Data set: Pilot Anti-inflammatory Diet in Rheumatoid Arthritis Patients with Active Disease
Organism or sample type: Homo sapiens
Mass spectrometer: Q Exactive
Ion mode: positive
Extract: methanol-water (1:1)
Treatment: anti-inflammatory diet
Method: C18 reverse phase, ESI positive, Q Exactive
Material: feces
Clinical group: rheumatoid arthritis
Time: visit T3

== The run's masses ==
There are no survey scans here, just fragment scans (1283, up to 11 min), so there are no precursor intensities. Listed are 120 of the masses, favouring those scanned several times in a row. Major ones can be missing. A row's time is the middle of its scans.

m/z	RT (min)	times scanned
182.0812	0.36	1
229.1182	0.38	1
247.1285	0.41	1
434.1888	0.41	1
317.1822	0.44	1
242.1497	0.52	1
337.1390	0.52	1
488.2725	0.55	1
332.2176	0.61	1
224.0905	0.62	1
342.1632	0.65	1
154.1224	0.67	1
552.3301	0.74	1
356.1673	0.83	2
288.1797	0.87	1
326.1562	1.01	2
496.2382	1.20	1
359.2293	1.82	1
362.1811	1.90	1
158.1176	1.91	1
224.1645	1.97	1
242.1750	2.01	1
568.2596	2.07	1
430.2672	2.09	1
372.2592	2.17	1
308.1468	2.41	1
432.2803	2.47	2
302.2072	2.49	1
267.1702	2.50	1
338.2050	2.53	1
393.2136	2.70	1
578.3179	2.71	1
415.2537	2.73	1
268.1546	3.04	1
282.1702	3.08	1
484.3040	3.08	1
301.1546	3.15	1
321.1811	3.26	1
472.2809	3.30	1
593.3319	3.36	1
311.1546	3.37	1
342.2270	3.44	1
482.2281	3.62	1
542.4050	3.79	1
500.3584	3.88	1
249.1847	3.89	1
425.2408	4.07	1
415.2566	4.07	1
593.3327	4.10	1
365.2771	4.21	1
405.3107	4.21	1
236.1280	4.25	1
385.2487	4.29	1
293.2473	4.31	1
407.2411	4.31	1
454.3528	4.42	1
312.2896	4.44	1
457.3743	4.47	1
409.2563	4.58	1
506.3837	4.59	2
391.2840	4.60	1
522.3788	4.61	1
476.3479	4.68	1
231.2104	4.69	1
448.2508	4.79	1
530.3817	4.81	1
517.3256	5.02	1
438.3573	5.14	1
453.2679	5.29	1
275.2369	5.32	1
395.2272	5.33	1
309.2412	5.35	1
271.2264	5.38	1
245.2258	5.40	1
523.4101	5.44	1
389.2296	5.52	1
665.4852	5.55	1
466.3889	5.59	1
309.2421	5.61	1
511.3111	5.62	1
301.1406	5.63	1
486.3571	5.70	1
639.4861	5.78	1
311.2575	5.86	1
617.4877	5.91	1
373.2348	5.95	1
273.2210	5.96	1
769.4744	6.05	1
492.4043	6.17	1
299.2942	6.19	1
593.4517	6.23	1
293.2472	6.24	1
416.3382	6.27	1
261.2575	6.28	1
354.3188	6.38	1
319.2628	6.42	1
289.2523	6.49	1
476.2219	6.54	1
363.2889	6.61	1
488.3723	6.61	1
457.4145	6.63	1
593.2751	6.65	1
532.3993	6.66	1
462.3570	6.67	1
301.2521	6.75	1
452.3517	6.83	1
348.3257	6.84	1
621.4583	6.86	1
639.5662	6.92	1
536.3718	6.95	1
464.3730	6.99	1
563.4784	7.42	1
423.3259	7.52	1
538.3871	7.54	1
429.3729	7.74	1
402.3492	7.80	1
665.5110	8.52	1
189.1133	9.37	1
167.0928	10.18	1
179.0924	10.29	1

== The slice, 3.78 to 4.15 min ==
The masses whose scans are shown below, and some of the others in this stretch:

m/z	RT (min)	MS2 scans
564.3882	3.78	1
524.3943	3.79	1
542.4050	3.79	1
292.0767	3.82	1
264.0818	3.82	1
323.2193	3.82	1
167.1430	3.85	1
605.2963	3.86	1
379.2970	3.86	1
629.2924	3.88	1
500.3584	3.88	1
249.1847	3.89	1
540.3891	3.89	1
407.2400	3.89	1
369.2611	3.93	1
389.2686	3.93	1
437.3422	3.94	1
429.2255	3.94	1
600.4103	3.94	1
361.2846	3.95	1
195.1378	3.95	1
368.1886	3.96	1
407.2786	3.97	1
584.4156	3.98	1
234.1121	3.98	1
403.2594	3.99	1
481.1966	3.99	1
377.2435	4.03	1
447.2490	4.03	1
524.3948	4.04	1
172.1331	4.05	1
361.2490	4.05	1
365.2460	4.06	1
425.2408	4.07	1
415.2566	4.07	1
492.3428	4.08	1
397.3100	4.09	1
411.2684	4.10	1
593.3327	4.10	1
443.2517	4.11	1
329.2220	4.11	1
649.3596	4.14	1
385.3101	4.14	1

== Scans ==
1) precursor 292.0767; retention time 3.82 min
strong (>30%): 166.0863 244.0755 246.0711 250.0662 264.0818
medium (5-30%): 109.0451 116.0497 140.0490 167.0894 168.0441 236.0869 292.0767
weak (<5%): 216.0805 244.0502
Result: The ion is C18H11FNO2+. Estimated probability 0.93.
Assigned peaks:
- m/z 116.0497 C8H6N+
- m/z 140.0490 C10H6N+
- m/z 168.0441 C11H6NO+
- m/z 216.0805 C16H10N+
- m/z 236.0869 C16H11FN+
- m/z 244.0755 C17H10NO+
- m/z 246.0711 C17H9FN+
- m/z 250.0662 C16H9FNO+
- m/z 264.0818 C17H11FNO+
- m/z 292.0767 C18H11FNO2+ precursor

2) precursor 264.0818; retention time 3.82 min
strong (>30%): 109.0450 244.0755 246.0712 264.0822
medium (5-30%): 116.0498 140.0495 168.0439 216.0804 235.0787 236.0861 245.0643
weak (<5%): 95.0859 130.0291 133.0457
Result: C17H11FNO+; most likely C17H10FNO as [M+H]+. No structure assigned. Estimated probability 0.81.
Assigned peaks:
- m/z 109.0450 C7H6F+
- m/z 140.0495 C10H6N+
- m/z 168.0439 C11H6NO+
- m/z 216.0804 C16H10N+
- m/z 244.0755 C17H10NO+
- m/z 246.0712 C17H9FN+
- m/z 264.0822 C17H11FNO+ precursor
Candidates for C17H10FNO [M+H]+, with the chance of each:
- N#Cc1cc(-c2ccc(O)c(F)c2)cc2ccccc12 (in silico) 0.08
- 3-(3-fluorophenyl)-7-hydroxynaphthalene-1-carbonitrile, N#Cc1cc(-c2cccc(F)c2)cc2ccc(O)cc12 (in silico) 0.05
- other 0.87

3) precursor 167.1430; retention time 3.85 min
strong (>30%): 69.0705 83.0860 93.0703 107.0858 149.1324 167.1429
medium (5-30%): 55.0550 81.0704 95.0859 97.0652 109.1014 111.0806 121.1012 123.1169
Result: The ion is C11H19O+. Estimated probability 1.00.
Assigned peaks:
- m/z 55.0550 C4H7+
- m/z 69.0705 C5H9+
- m/z 81.0704 C6H9+
- m/z 83.0860 C6H11+
- m/z 93.0703 C7H9+
- m/z 95.0859 C7H11+
- m/z 97.0652 C6H9O+
- m/z 107.0858 C8H11+
- m/z 109.1014 C8H13+
- m/z 111.0806 C7H11O+
- m/z 121.1012 C9H13+
- m/z 123.1169 C9H15+
- m/z 149.1324 C11H17+
- m/z 167.1429 C11H19O+ precursor

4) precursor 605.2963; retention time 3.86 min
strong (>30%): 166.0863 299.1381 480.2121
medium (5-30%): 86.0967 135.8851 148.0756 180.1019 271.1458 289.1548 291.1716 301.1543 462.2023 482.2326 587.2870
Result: C33H41N4O7+; most likely C33H40N4O7 as [M+H]+. No structure assigned. Estimated probability 0.94.
Assigned peaks:
- m/z 86.0967 C5H12N+
- m/z 148.0756 C9H10NO+
- m/z 166.0863 C9H12NO2+
- m/z 180.1019 C10H14NO2+
- m/z 289.1548 C16H21N2O3+
- m/z 291.1716 C16H23N2O3+
- m/z 301.1543 C17H21N2O3+
- m/z 462.2023 C26H28N3O5+
- m/z 480.2121 C26H30N3O6+
- m/z 482.2326 C31H32NO4+
- m/z 587.2870 C33H39N4O6+

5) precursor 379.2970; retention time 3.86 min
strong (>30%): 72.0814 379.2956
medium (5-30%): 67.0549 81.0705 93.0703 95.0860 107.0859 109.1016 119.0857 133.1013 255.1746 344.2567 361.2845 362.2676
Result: C22H39N2O3+; most likely C22H38N2O3 as [M+H]+. No structure assigned. Estimated probability 0.80.
Assigned peaks:
- m/z 67.0549 C5H7+
- m/z 72.0814 C4H10N+
- m/z 81.0705 C6H9+
- m/z 93.0703 C7H9+
- m/z 95.0860 C7H11+
- m/z 107.0859 C8H11+
- m/z 109.1016 C8H13+
- m/z 119.0857 C9H11+
- m/z 133.1013 C10H13+
- m/z 361.2845 C22H37N2O2+
- m/z 379.2956 C22H39N2O3+ precursor

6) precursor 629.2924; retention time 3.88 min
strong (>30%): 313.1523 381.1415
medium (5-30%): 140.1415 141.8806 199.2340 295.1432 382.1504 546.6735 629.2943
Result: C33H42N4NaO7+; most likely C33H42N4O7 as [M+Na]+. No structure assigned. Estimated probability 0.79.
Assigned peaks:
- m/z 295.1432 C16H20N2NaO2+
- m/z 313.1523 C16H22N2NaO3+
- m/z 629.2943 C33H42N4NaO7+ precursor

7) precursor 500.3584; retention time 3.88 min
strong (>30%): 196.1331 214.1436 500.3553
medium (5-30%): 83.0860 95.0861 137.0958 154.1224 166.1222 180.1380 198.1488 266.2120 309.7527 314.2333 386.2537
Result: Ion formula probably C27H50NO7+. This spectrum alone may not be enough to confirm it. Estimated probability 0.52.
Assigned peaks:
- m/z 83.0860 C6H11+
- m/z 95.0861 C7H11+
- m/z 137.0958 C9H13O+
- m/z 154.1224 C9H16NO+
- m/z 166.1222 C10H16NO+
- m/z 180.1380 C11H18NO+
- m/z 196.1331 C11H18NO2+
- m/z 198.1488 C11H20NO2+
- m/z 214.1436 C11H20NO3+
- m/z 266.2120 C16H28NO2+
- m/z 314.2333 C17H32NO4+
- m/z 386.2537 C20H36NO6+
- m/z 500.3553 C27H50NO7+ precursor

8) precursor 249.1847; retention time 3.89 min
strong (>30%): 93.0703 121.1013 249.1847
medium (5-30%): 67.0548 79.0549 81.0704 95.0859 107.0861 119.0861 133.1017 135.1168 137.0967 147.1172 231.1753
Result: The ion is C16H25O2+. Estimated probability 1.00.
Assigned peaks:
- m/z 67.0548 C5H7+
- m/z 79.0549 C6H7+
- m/z 81.0704 C6H9+
- m/z 93.0703 C7H9+
- m/z 95.0859 C7H11+
- m/z 107.0861 C8H11+
- m/z 119.0861 C9H11+
- m/z 121.1013 C9H13+
- m/z 133.1017 C10H13+
- m/z 135.1168 C10H15+
- m/z 137.0967 C9H13O+
- m/z 147.1172 C11H15+
- m/z 231.1753 C16H23O+
- m/z 249.1847 C16H25O2+ precursor

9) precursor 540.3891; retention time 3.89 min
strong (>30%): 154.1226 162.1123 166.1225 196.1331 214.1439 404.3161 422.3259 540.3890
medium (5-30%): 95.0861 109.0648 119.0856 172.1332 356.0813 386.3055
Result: Candidate ion formulas, none certain: C30H54NO7+, score 0.84. Assuming C30H54NO7+: assigned product ions: 422.3259 C25H44NO4+, 404.3161 C25H42NO3+, 214.1439 C11H20NO3+, 196.1331 C11H18NO2+, 172.1332 C9H18NO2+, 166.1225 C10H16NO+, 162.1123 C7H16NO3+, 154.1226 C9H16NO+, 119.0856 C9H11+, 109.0648 C7H9O+, 95.0861 C7H11+.

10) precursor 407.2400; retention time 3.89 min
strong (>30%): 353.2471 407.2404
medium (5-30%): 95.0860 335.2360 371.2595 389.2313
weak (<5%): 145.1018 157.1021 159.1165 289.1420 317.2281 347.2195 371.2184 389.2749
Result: Ion formula probably C21H36NaO6+.

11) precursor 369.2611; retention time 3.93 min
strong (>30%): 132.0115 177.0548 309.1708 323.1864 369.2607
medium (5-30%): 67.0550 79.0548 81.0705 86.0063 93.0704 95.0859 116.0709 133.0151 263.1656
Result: By mass alone: 116.0709 C5H10NO2+, 95.0859 C7H11+, 93.0704 C7H9+, 81.0705 C6H9+, 79.0548 C6H7+.

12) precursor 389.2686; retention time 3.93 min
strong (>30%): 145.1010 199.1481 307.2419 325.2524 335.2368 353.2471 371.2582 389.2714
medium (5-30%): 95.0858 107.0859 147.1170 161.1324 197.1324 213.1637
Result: The ion is C24H37O4+. This scan alone may not settle the call. Estimated probability 0.97.
Assigned peaks:
- m/z 95.0858 C7H11+
- m/z 107.0859 C8H11+
- m/z 145.1010 C11H13+
- m/z 147.1170 C11H15+
- m/z 161.1324 C12H17+
- m/z 197.1324 C15H17+
- m/z 199.1481 C15H19+
- m/z 213.1637 C16H21+
- m/z 307.2419 C23H31+
- m/z 325.2524 C23H33O+
- m/z 335.2368 C24H31O+
- m/z 353.2471 C24H33O2+
- m/z 371.2582 C24H35O3+
- m/z 389.2714 C24H37O4+ precursor

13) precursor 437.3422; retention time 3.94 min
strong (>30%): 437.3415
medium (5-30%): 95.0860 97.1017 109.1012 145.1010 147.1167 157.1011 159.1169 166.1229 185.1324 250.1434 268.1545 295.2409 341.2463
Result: The ion is C30H45O2+. Estimated probability 1.00.
Assigned peaks:
- m/z 95.0860 C7H11+
- m/z 97.1017 C7H13+
- m/z 109.1012 C8H13+
- m/z 145.1010 C11H13+
- m/z 147.1167 C11H15+
- m/z 157.1011 C12H13+
- m/z 159.1169 C12H15+
- m/z 185.1324 C14H17+
- m/z 437.3415 C30H45O2+ precursor

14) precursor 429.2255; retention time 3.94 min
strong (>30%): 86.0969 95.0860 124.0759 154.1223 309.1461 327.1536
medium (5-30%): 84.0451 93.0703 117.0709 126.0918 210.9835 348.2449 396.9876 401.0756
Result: By mass alone: 126.0918 C7H12NO+, 124.0759 C7H10NO+, 95.0860 C7H11+, 93.0703 C7H9+, 86.0969 C5H12N+, 84.0451 C4H6NO+.

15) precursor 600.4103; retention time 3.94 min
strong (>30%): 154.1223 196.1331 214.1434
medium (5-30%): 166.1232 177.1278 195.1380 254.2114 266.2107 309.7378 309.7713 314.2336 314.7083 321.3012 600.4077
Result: Candidate ion formulas, none certain: C32H58NO9+, score 0.54. Assuming C32H58NO9+: assigned product ions: 314.2336 C17H32NO4+, 254.2114 C15H28NO2+, 214.1434 C11H20NO3+, 196.1331 C11H18NO2+, 195.1380 C12H19O2+, 177.1278 C12H17O+, 166.1232 C10H16NO+, 154.1223 C9H16NO+.

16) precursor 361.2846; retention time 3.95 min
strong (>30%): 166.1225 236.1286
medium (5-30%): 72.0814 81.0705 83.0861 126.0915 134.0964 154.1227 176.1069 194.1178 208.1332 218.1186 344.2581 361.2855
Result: Ion formula probably C22H37N2O2+. Estimated probability 0.55.
Assigned peaks:
- m/z 72.0814 C4H10N+
- m/z 81.0705 C6H9+
- m/z 83.0861 C6H11+
- m/z 126.0915 C7H12NO+
- m/z 134.0964 C9H12N+
- m/z 154.1227 C9H16NO+
- m/z 166.1225 C10H16NO+
- m/z 176.1069 C11H14NO+
- m/z 194.1178 C11H16NO2+
- m/z 208.1332 C12H18NO2+
- m/z 218.1186 C13H16NO2+
- m/z 344.2581 C22H34NO2+
- m/z 361.2855 C22H37N2O2+ precursor

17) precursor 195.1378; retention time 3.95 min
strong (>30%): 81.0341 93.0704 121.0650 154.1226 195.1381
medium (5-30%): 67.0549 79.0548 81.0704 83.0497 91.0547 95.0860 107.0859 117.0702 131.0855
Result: C12H19O2+; most likely C12H18O2 as [M+H]+. No structure assigned. Estimated probability 0.76.
Assigned peaks:
- m/z 67.0549 C5H7+
- m/z 79.0548 C6H7+
- m/z 81.0341 C5H5O+
- m/z 81.0704 C6H9+
- m/z 83.0497 C5H7O+
- m/z 91.0547 C7H7+
- m/z 93.0704 C7H9+
- m/z 95.0860 C7H11+
- m/z 107.0859 C8H11+
- m/z 117.0702 C9H9+
- m/z 121.0650 C8H9O+
- m/z 131.0855 C10H11+
- m/z 195.1381 C12H19O2+ precursor

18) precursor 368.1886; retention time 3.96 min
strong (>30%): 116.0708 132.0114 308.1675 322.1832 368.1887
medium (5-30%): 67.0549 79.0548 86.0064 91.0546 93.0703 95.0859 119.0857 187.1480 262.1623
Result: C19H30NO4S+; most likely C19H29NO4S as [M+H]+. No structure assigned. Estimated probability 0.91.
Assigned peaks:
- m/z 67.0549 C5H7+
- m/z 79.0548 C6H7+
- m/z 86.0064 C3H4NS+
- m/z 91.0546 C7H7+
- m/z 93.0703 C7H9+
- m/z 95.0859 C7H11+
- m/z 116.0708 C5H10NO2+
- m/z 119.0857 C9H11+
- m/z 132.0114 C4H6NO2S+
- m/z 187.1480 C14H19+
- m/z 262.1623 C16H24NS+
- m/z 308.1675 C17H26NO2S+
- m/z 322.1832 C18H28NO2S+
- m/z 368.1887 C19H30NO4S+ precursor

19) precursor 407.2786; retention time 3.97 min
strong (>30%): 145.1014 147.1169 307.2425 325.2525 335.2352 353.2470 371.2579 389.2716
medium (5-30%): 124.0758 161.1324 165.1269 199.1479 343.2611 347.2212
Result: C24H39O5+; most likely C24H38O5 as [M+H]+. No structure assigned. Estimated probability 0.92.
Assigned peaks:
- m/z 145.1014 C11H13+
- m/z 147.1169 C11H15+
- m/z 161.1324 C12H17+
- m/z 165.1269 C11H17O+
- m/z 199.1479 C15H19+
- m/z 307.2425 C23H31+
- m/z 325.2525 C23H33O+
- m/z 347.2212 C21H31O4+
- m/z 353.2470 C24H33O2+
- m/z 371.2579 C24H35O3+
Candidates for C24H38O5 [M+H]+, with the chance of each:
- CC(CCC(=O)O)C1CCC2C3CCC4CC(O)CCC4(C)C3C(O)C(=O)C12C 0.19
- 3alpha,9alpha-Dihydroxy-11-oxo-5beta-cholan-24-oic Acid, CC(CCC(=O)O)C1CCC2C3CCC4CC(O)CCC4(C)C3(O)C(=O)CC12C 0.05
- 3-alpha-7-beta-12-keto, CC(CCC(=O)O)C1CCC2C3C(O)CC4CC(O)CCC4(C)C3CC(=O)C12C 0.05
- CC(CCC(=O)O)C1CCC2C3CCC4CC(O)CCC4(C)C3CC(=O)OC12C 0.04
- other 0.67

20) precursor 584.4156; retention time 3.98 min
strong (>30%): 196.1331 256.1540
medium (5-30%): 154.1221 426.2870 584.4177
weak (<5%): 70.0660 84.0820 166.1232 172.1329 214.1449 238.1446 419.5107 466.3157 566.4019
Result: Formula only (level 4): C32H57NO8, [M+H]+.
Assigned peaks:
- m/z 154.1221 C9H16NO+
- m/z 172.1329 C9H18NO2+
- m/z 196.1331 C11H18NO2+
- m/z 256.1540 C13H22NO4+
- m/z 426.2870 C23H40NO6+
- m/z 584.4177 C32H58NO8+ precursor

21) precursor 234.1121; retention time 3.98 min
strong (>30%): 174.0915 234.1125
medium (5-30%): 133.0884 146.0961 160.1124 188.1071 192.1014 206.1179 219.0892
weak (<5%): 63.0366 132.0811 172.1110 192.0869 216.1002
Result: The ion is C13H16NO3+. Estimated probability 1.00.
Assigned peaks:
- m/z 132.0811 C9H10N+
- m/z 146.0961 C10H12N+
- m/z 160.1124 C11H14N+
- m/z 174.0915 C11H12NO+
- m/z 188.1071 C12H14NO+
- m/z 192.1014 C11H14NO2+
- m/z 206.1179 C12H16NO2+
- m/z 219.0892 C12H13NO3+•
- m/z 234.1125 C13H16NO3+ precursor

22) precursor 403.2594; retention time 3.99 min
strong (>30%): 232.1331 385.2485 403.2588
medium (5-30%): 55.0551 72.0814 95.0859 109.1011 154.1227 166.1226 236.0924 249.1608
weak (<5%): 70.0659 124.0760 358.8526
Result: Ion formula probably C23H35N2O4+. Estimated probability 0.75.
Assigned peaks:
- m/z 55.0551 C4H7+
- m/z 70.0659 C4H8N+
- m/z 72.0814 C4H10N+
- m/z 95.0859 C7H11+
- m/z 109.1011 C8H13+
- m/z 124.0760 C7H10NO+
- m/z 154.1227 C9H16NO+
- m/z 166.1226 C10H16NO+
- m/z 232.1331 C14H18NO2+
- m/z 236.0924 C12H14NO4+
- m/z 249.1608 C14H21N2O2+
- m/z 385.2485 C23H33N2O3+
- m/z 403.2588 C23H35N2O4+ precursor

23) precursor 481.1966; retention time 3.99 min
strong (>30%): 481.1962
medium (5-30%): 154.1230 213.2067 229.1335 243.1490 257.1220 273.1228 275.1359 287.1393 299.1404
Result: Candidate ion formulas, none certain: C26H29N2O7+, score 0.82. The first would be C26H28N2O7 as [M+H]+. Assuming C26H29N2O7+: fragment formulas: 299.1404 C17H19N2O3+, 287.1393 C16H19N2O3+, 273.1228 C15H17N2O3+, 243.1490 C15H19N2O+, 229.1335 C14H17N2O+, 154.1230 C9H16NO+.

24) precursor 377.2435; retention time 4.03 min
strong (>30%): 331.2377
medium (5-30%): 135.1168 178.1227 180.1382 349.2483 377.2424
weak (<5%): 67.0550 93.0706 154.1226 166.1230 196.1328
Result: C21H33N2O4+; most likely C21H32N2O4 as [M+H]+. No structure assigned. Estimated probability 0.84.
Assigned peaks:
- m/z 135.1168 C10H15+
- m/z 154.1226 C9H16NO+
- m/z 178.1227 C11H16NO+
- m/z 180.1382 C11H18NO+
- m/z 331.2377 C20H31N2O2+
- m/z 349.2483 C20H33N2O3+
- m/z 377.2424 C21H33N2O4+ precursor

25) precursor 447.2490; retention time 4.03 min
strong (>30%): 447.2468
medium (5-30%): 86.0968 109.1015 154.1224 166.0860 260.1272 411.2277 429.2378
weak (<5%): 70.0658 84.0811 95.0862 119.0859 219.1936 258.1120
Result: Losses from the precursor: 2 H2O to 411.2277. By mass alone: 154.1224 C9H16NO+, 119.0859 C9H11+, 109.1015 C8H13+, 95.0862 C7H11+, 86.0968 C5H12N+, 84.0811 C5H10N+, 70.0658 C4H8N+.

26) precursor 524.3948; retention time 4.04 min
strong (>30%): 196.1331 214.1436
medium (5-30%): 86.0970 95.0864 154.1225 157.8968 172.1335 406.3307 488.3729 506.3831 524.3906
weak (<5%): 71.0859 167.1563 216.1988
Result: The ion is C30H54NO6+. Estimated probability 0.95.
Assigned peaks:
- m/z 71.0859 C5H11+
- m/z 86.0970 C5H12N+
- m/z 95.0864 C7H11+
- m/z 154.1225 C9H16NO+
- m/z 172.1335 C9H18NO2+
- m/z 196.1331 C11H18NO2+
- m/z 214.1436 C11H20NO3+
- m/z 406.3307 C25H44NO3+
- m/z 488.3729 C30H50NO4+
- m/z 506.3831 C30H52NO5+
- m/z 524.3906 C30H54NO6+ precursor

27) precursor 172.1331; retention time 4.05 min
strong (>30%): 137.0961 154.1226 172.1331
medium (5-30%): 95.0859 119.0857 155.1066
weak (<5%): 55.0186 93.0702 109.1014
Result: [M+H]+, C9H17NO2, NCC1(CC(=O)O)CCCCC1, gabapentin [level 2].
Assigned peaks:
- m/z 55.0186 C3H3O+
- m/z 93.0702 C7H9+
- m/z 95.0859 C7H11+
- m/z 109.1014 C8H13+
- m/z 119.0857 C9H11+
- m/z 137.0961 C9H13O+
- m/z 154.1226 C9H16NO+
- m/z 155.1066 C9H15O2+
- m/z 172.1331 C9H18NO2+ precursor

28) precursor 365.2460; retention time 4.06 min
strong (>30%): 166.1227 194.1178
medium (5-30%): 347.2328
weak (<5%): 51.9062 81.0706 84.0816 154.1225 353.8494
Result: Ion formula probably C23H34NaO2+. Another ion of the same compound would help confirm this. Some main peaks are unassigned, so the spectrum may be mixed.

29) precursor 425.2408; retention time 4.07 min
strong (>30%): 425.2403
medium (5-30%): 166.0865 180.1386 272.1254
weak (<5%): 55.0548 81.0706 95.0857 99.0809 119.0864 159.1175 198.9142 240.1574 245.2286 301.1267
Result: Ion formula probably C23H34N2NaO4+. Another ion of the same compound would help confirm this. Estimated probability 0.73.
Assigned peaks:
- m/z 55.0548 C4H7+
- m/z 81.0706 C6H9+
- m/z 95.0857 C7H11+
- m/z 99.0809 C6H11O+
- m/z 119.0864 C9H11+
- m/z 159.1175 C12H15+
- m/z 166.0865 C9H12NO2+
- m/z 180.1386 C11H18NO+
- m/z 240.1574 C11H23NNaO3+
- m/z 272.1254 C14H19NNaO3+
- m/z 425.2403 C23H34N2NaO4+ precursor

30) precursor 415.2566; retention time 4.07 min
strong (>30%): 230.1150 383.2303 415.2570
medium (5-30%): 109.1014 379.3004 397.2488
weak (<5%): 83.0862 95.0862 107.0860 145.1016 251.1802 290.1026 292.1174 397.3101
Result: Candidate ion formulas, none certain: C22H36N2NaO4+, score 0.16. Losses from the precursor: CH4O to 383.2303. By mass alone: 109.1014 C8H13+.

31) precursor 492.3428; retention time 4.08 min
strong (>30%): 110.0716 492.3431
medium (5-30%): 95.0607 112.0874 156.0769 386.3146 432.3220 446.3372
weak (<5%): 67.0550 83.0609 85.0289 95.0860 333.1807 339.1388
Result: The ion is C27H46N3O5+. Estimated probability 0.99.
Assigned peaks:
- m/z 67.0550 C5H7+
- m/z 83.0609 C4H7N2+
- m/z 85.0289 C4H5O2+
- m/z 95.0607 C5H7N2+
- m/z 95.0860 C7H11+
- m/z 110.0716 C5H8N3+
- m/z 112.0874 C5H10N3+
- m/z 156.0769 C6H10N3O2+
- m/z 333.1807 C18H25N2O4+
- m/z 432.3220 C25H42N3O3+
- m/z 446.3372 C26H44N3O3+
- m/z 492.3431 C27H46N3O5+ precursor

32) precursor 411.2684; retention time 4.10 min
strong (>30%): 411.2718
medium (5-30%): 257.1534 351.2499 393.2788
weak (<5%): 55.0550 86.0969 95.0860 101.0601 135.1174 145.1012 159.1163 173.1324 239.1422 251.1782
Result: By mass alone: 173.1324 C13H17+, 145.1012 C11H13+, 135.1174 C10H15+, 101.0601 C5H9O2+, 95.0860 C7H11+, 86.0969 C5H12N+.

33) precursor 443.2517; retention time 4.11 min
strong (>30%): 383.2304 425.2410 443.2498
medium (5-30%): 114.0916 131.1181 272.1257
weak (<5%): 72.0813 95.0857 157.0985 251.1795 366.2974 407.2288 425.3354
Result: Ion formula probably C23H36N2NaO5+. Estimated probability 0.53.
Assigned peaks:
- m/z 72.0813 C4H10N+
- m/z 114.0916 C6H12NO+
- m/z 131.1181 C6H15N2O+
- m/z 272.1257 C14H19NNaO3+
- m/z 383.2304 C21H32N2NaO3+
- m/z 425.2410 C23H34N2NaO4+
- m/z 443.2498 C23H36N2NaO5+ precursor

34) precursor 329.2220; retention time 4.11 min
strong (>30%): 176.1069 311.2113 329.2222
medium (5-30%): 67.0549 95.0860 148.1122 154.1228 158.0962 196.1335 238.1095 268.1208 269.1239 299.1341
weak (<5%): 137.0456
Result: Ion formula probably C20H29N2O2+. Estimated probability 0.83.
Assigned peaks:
- m/z 67.0549 C5H7+
- m/z 95.0860 C7H11+
- m/z 148.1122 C10H14N+
- m/z 154.1228 C9H16NO+
- m/z 158.0962 C11H12N+
- m/z 176.1069 C11H14NO+
- m/z 196.1335 C11H18NO2+
- m/z 311.2113 C20H27N2O+
- m/z 329.2222 C20H29N2O2+ precursor

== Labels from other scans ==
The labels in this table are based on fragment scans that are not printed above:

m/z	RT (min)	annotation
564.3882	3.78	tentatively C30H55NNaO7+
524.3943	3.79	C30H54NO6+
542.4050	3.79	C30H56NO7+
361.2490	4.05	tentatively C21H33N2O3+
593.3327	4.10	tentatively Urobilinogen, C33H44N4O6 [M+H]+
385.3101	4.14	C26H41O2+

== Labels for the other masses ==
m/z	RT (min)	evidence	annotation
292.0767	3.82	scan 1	C18H11FNO2+
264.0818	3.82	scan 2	probably C17H10FNO [M+H]+
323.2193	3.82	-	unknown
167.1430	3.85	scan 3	C11H19O+
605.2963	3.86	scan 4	probably C33H40N4O7 [M+H]+
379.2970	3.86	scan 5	probably C22H38N2O3 [M+H]+
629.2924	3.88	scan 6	probably C33H42N4O7 [M+Na]+
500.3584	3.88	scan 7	tentatively C27H50NO7+
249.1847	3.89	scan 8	C16H25O2+
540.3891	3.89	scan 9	unknown
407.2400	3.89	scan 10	tentatively C21H36NaO6+
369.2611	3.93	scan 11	unknown
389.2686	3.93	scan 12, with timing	probably [M+H-H2O]+ of the molecule that gives 407.2786 (C24H38O5)
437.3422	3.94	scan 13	C30H45O2+
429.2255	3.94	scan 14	unknown
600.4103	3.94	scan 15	unknown
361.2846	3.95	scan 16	tentatively C22H37N2O2+
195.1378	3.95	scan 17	probably C12H18O2 [M+H]+
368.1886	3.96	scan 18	probably C19H29NO4S [M+H]+
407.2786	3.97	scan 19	probably C24H38O5 [M+H]+
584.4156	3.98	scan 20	probably C32H57NO8 [M+H]+
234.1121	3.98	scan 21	C13H16NO3+
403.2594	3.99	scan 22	tentatively C23H35N2O4+
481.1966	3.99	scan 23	unknown
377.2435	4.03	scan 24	probably C21H32N2O4 [M+H]+
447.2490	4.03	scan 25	unknown
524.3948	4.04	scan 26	C30H54NO6+
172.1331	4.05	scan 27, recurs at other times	putatively gabapentin, C9H17NO2 [M+H]+ (perhaps background, or a peak's tail)
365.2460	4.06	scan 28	tentatively C23H34NaO2+ (the spectrum may be mixed)
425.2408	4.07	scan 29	tentatively C23H34N2NaO4+
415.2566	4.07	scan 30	unknown
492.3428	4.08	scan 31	C27H46N3O5+
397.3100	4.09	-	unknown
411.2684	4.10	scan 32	unknown
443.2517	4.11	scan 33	tentatively C23H36N2NaO5+
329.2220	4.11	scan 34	tentatively C20H29N2O2+
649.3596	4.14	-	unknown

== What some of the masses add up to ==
- At 3.97 min, 2 masses probably come from one molecule, C24H38O5: 407.2786 [M+H]+ and 389.2686 [M+H-H2O]+.